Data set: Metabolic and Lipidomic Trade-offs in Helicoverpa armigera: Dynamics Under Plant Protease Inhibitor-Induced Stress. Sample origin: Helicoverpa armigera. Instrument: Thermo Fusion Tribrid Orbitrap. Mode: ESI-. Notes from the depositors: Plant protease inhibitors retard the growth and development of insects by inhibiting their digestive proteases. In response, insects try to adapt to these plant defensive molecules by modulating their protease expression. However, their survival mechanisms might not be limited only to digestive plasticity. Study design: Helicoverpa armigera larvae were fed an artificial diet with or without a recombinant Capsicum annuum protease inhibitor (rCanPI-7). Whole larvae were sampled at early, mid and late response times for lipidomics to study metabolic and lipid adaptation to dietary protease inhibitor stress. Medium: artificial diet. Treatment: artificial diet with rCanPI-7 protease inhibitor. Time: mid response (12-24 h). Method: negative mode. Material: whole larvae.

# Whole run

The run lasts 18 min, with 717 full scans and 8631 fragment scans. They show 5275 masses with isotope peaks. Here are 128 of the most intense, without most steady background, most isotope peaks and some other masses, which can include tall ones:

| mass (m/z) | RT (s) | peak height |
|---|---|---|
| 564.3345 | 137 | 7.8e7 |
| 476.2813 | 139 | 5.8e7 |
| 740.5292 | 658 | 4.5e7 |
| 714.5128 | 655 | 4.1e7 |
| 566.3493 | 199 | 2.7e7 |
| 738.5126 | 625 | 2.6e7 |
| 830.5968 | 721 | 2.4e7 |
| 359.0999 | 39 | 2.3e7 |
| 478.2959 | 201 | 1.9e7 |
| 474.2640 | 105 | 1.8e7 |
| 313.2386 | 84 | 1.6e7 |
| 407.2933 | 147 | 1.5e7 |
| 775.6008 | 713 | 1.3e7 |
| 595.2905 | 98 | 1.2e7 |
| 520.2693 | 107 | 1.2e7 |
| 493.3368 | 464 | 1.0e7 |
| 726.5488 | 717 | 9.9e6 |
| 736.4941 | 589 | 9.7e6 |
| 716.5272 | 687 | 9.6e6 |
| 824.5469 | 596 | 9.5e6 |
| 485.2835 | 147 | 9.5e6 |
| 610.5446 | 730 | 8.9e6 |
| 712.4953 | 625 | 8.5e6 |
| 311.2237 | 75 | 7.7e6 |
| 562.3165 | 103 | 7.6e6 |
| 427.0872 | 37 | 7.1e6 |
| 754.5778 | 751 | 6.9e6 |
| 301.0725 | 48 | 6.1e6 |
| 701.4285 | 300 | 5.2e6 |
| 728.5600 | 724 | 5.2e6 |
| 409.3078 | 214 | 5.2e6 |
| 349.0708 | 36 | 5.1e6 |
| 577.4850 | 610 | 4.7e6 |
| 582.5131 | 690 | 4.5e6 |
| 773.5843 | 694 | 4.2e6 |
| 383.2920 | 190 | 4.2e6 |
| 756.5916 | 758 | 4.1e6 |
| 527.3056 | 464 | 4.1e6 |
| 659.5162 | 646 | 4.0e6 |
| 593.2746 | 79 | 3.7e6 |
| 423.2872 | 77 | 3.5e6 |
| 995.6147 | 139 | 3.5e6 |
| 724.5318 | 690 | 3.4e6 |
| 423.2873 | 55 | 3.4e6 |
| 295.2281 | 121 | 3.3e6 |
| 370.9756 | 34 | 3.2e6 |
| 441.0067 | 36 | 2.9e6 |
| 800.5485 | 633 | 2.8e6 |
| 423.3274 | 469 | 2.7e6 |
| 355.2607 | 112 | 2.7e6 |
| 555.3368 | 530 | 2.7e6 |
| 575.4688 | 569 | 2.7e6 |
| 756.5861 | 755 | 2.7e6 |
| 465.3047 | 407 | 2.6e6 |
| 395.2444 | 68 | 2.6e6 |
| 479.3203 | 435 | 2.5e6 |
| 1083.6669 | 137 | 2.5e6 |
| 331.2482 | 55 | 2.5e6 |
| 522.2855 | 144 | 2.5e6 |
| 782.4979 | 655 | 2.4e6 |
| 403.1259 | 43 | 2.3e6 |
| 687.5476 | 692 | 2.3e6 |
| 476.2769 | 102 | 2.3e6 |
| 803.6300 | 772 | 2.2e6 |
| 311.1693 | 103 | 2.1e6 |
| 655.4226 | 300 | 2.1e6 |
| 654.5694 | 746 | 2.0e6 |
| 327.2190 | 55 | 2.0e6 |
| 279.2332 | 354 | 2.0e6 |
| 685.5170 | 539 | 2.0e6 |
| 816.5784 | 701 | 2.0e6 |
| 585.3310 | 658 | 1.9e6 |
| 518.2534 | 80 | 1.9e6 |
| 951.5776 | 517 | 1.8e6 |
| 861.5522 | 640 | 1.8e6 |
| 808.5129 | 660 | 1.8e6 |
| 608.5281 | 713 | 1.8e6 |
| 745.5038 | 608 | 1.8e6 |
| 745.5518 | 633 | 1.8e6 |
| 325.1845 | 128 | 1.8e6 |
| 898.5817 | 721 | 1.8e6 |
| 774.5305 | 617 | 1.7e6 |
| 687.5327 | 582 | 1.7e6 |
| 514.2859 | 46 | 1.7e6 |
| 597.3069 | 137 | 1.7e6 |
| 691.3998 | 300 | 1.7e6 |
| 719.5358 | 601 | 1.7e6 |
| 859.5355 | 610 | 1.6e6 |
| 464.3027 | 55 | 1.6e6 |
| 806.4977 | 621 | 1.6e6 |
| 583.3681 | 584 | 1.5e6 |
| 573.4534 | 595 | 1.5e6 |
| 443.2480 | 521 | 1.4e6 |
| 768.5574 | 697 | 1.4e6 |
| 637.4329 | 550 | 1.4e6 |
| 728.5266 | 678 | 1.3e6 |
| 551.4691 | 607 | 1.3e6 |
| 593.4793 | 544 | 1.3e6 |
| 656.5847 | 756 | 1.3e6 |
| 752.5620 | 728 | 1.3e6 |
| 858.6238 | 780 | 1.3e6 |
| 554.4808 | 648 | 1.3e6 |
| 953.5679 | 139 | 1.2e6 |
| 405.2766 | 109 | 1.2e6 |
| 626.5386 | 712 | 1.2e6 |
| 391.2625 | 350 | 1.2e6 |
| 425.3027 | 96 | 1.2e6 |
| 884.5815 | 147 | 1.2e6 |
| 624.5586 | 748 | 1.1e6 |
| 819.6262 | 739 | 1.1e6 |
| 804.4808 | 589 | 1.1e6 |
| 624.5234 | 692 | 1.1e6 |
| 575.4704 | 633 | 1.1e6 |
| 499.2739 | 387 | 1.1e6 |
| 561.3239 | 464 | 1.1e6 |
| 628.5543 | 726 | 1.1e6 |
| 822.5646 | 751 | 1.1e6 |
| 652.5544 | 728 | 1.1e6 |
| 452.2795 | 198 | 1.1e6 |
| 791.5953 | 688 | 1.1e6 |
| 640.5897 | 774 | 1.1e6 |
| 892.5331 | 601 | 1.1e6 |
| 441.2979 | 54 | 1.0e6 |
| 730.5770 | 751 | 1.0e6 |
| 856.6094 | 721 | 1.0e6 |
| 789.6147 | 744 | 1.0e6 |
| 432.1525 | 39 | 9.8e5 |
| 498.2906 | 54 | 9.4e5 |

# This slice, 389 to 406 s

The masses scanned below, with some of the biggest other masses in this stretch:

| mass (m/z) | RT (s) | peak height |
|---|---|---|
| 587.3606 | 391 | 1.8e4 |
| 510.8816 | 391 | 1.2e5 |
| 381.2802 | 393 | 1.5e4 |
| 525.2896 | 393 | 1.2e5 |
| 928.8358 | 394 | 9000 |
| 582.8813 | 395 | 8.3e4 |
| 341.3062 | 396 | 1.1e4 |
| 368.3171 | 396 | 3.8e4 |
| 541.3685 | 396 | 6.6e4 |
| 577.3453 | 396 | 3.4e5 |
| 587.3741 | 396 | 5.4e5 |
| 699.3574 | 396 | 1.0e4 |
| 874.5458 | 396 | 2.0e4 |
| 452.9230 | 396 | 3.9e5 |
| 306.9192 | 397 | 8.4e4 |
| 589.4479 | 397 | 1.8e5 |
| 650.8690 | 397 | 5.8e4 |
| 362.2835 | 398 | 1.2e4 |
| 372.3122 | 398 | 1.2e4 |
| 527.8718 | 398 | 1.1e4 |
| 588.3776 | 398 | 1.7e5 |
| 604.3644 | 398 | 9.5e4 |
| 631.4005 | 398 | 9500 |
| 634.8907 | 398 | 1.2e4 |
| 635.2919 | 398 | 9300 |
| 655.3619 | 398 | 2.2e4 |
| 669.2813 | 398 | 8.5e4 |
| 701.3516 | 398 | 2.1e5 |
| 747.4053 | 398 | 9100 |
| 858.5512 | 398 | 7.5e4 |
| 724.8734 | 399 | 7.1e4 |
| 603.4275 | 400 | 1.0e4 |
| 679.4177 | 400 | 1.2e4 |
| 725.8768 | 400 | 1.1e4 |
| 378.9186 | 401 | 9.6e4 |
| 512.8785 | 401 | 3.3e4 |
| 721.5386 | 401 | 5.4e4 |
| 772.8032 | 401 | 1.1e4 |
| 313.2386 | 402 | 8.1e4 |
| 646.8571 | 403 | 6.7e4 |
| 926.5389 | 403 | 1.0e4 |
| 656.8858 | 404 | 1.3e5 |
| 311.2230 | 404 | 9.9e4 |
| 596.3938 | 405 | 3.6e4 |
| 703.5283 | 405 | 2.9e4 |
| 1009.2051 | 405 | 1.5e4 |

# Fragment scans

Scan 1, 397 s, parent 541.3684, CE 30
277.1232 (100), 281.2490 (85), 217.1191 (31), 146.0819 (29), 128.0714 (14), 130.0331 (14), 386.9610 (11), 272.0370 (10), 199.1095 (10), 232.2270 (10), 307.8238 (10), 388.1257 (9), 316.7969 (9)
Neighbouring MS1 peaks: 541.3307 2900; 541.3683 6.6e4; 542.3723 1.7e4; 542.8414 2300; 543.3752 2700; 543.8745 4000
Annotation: C29H53N2O5S-; most likely C29H54N2O5S as [M-H]-. No structure assigned.
Peak formulas, by exact mass: 128.0714 = C6H10NO2-; 130.0331 = C5H8NOS-; 146.0819 = C6H12NO3-; 199.1095 = C9H15N2O3-; 217.1191 = C9H17N2O4-; 281.2490 = C18H33O2-

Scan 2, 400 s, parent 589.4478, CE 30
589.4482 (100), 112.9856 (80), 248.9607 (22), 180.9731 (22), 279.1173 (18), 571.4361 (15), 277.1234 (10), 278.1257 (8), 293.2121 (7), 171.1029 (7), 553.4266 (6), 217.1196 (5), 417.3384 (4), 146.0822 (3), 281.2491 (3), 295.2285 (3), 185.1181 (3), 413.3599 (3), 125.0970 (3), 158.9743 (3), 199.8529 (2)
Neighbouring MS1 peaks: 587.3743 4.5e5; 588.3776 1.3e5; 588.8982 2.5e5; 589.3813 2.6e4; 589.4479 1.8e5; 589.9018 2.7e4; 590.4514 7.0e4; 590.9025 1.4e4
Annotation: Tentative composition C36H61O6-. Another ion of the same compound would help confirm this. The spectrum may be mixed.

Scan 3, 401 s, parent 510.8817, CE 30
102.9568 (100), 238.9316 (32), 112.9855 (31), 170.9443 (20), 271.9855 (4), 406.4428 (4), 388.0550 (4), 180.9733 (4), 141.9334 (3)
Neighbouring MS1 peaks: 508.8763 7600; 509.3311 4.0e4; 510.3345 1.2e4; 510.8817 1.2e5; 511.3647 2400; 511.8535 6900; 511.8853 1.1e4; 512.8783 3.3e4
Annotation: Likely inorganic or metal-containing ion.

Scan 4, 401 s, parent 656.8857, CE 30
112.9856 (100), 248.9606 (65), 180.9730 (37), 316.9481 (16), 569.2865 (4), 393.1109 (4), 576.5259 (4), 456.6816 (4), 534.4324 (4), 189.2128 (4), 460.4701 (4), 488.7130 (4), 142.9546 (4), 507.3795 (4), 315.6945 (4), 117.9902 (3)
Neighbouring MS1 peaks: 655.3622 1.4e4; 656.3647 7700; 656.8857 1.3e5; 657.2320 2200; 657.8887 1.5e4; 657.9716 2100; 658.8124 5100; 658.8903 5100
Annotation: Likely inorganic or metal-containing ion.

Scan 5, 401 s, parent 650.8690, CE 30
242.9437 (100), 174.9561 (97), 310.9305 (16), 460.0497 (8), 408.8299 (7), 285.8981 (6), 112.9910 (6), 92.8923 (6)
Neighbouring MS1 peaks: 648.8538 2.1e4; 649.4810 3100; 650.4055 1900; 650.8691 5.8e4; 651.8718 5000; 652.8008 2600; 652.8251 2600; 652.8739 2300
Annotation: Likely inorganic or metal-containing ion. This scan alone may not settle the call.

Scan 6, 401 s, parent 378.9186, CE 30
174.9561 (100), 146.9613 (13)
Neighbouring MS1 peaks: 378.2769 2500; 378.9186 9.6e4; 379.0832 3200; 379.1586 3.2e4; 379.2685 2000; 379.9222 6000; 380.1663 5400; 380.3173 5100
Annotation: Likely inorganic or metal-containing ion.

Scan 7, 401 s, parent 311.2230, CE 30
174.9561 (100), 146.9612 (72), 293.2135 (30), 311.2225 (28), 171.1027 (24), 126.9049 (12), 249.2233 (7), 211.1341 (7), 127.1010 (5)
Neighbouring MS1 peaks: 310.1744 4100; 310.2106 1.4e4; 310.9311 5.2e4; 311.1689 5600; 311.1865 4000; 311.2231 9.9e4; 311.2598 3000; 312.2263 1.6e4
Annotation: Tentative composition C18H31O4-. Much of the strong signal is not assigned to this ion.

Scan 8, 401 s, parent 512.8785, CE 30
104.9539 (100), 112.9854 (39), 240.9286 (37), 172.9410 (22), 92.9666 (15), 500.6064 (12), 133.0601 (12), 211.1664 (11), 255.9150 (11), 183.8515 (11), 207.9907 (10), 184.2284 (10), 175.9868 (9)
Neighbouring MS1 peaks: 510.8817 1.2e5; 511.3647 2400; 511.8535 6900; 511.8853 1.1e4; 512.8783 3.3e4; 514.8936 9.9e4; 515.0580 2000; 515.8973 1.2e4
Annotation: Likely inorganic or metal-containing ion.

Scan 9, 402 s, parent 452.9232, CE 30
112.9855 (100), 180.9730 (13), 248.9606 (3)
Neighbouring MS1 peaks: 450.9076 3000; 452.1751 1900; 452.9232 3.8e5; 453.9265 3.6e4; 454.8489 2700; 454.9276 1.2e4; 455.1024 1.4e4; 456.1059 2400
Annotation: Probably not a sample metabolite as such: salt cluster ion, C7H7O14Na6-.

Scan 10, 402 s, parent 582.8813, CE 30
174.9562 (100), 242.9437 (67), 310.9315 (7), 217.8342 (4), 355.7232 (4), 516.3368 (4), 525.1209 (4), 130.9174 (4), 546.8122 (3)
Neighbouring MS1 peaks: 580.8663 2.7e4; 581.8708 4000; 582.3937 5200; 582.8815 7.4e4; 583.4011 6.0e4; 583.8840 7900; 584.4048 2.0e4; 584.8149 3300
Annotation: Likely inorganic or metal-containing ion.

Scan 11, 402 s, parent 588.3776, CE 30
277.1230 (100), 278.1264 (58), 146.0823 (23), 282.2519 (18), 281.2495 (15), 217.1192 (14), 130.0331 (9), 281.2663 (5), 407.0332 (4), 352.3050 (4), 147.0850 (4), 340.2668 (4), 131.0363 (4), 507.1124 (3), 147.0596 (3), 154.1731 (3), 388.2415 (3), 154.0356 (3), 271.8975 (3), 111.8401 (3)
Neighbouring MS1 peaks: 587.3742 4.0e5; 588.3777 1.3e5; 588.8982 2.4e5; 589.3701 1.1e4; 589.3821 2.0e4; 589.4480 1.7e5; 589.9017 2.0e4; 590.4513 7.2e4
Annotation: Tentative composition C30H55N2O7S-. The selected precursor is its M+1 isotope peak. The spectrum may be mixed.

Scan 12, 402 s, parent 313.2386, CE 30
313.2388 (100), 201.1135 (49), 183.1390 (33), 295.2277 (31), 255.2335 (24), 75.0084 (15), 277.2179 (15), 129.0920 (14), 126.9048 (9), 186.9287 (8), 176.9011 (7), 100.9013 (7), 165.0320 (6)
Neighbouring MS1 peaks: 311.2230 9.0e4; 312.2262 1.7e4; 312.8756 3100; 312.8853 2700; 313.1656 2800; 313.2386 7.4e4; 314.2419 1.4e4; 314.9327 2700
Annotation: Probably FA 18:1;O2, C18H34O4, as [M-H]-.
Peak formulas, by exact mass: 75.0084 = C2H3O3-; 129.0920 = C7H13O2-; 183.1390 = C11H19O2-; 201.1135 = C10H17O4-; 255.2335 = C16H31O2-; 277.2179 = C18H29O2-; 295.2277 = C18H31O3-; 313.2388 = C18H33O4- precursor

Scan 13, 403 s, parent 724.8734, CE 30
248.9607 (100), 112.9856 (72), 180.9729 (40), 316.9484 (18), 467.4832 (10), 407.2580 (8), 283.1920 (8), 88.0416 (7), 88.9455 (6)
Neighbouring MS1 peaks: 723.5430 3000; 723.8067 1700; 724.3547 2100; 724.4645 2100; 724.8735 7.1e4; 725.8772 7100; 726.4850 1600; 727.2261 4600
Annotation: Probably not a sample metabolite as such: salt cluster ion, C11H7O18F6Na8-.

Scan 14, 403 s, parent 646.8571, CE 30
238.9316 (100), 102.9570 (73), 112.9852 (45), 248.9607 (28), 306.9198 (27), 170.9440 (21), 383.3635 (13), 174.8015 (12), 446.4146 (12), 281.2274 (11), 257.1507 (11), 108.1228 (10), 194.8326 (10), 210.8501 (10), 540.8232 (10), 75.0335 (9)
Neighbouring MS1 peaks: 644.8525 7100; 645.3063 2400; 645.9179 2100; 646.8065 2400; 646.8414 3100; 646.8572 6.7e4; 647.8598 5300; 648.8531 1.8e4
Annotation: Likely inorganic or metal-containing ion.

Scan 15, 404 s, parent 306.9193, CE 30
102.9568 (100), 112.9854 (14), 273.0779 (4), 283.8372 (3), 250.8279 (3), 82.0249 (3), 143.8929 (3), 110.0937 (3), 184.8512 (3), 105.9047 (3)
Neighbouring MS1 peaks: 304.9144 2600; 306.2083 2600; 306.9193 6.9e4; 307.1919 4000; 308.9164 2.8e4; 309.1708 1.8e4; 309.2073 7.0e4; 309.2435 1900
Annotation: Likely inorganic or metal-containing ion.

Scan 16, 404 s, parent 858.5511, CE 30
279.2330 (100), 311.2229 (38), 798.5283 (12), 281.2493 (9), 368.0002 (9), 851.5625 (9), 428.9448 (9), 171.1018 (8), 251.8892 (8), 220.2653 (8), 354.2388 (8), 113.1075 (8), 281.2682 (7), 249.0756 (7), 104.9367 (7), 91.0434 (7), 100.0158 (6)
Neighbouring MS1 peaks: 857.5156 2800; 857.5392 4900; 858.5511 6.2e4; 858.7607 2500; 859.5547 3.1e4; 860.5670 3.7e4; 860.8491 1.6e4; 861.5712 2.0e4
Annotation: Tentatively the lipid PC 36:4;O2 (C44H80NO10P, [M+HCOO]-).
Peak formulas, by exact mass: 249.0756 = C6H18O8P-; 279.2330 = C18H31O2-; 281.2493 = C18H33O2-; 311.2229 = C18H31O4-; 798.5283 = C43H77NO10P-

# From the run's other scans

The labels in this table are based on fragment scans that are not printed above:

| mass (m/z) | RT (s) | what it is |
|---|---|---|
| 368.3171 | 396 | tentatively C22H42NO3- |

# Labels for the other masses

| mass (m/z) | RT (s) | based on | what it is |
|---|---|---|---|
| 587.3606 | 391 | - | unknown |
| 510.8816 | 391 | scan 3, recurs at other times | probably an inorganic or metal-containing ion (perhaps background, or a peak's tail) |
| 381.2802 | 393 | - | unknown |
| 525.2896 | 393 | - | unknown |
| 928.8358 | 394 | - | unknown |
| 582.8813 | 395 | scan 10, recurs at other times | probably an inorganic or metal-containing ion (perhaps background, or a peak's tail) |
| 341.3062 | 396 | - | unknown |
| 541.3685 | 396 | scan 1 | probably C29H54N2O5S [M-H]- |
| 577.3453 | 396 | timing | probably [M+Cl]- of the molecule that gives 541.3685 (C29H54N2O5S) |
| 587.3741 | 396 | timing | probably [M+HCOO]- of the molecule that gives 541.3685 (C29H54N2O5S) |
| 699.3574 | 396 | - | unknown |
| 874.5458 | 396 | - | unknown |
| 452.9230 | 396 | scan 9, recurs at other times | probably a salt cluster ion (perhaps background, or a peak's tail) |
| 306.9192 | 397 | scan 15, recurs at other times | probably an inorganic or metal-containing ion (perhaps background, or a peak's tail) |
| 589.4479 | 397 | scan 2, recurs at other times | tentatively C36H61O6- (the spectrum may be mixed) (perhaps background, or a peak's tail) |
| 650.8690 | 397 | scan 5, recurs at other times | probably an inorganic or metal-containing ion (perhaps background, or a peak's tail) |
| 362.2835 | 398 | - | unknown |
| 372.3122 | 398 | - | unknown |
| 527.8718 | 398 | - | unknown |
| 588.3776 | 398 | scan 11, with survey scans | probably an isotope peak of 587.3741 |
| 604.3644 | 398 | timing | probably [M+NO3]- of the molecule that gives 541.3685 (C29H54N2O5S) |
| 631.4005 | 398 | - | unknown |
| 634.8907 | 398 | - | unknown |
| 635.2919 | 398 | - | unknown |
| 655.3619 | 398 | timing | probably [M+CF3COO]- of the molecule that gives 541.3685 (C29H54N2O5S) |
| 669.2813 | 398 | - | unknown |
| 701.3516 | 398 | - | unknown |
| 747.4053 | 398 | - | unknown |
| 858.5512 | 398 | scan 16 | tentatively PC 36:4;O2, C44H80NO10P [M+HCOO]- |
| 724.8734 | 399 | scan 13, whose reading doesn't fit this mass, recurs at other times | unknown (perhaps background, or a peak's tail) |
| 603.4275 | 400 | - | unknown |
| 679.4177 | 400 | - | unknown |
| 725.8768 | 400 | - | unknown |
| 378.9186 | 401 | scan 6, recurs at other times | probably an inorganic or metal-containing ion (perhaps background, or a peak's tail) |
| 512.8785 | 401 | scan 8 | probably an inorganic or metal-containing ion |
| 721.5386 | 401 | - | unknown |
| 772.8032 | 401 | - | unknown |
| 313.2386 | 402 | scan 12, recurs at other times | likely FA 18:1;O2, C18H34O4 [M-H]- (perhaps background, or a peak's tail) |
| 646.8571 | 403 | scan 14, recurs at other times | probably an inorganic or metal-containing ion (perhaps background, or a peak's tail) |
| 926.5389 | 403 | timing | probably [M+HCOO+HCOONa]- of the molecule that gives 858.5512 (tentatively PC 36:4;O2) |
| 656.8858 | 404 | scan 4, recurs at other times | probably an inorganic or metal-containing ion (perhaps background, or a peak's tail) |
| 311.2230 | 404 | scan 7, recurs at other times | tentatively C18H31O4- (the spectrum may be mixed) (perhaps background, or a peak's tail) |
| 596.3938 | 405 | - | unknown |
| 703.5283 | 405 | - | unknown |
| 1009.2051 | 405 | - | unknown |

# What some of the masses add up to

- At 396 s, 5 masses probably come from one molecule, C29H54N2O5S: 541.3685 [M-H]-, 587.3741 [M+HCOO]-, 577.3453 [M+Cl]-, 604.3644 [M+NO3]- and 655.3619 [M+CF3COO]-.
- At 398 s, 2 masses probably come from one molecule, tentatively PC 36:4;O2 (C44H80NO10P): 858.5512 [M+HCOO]- and 926.5389 [M+HCOO+HCOONa]-.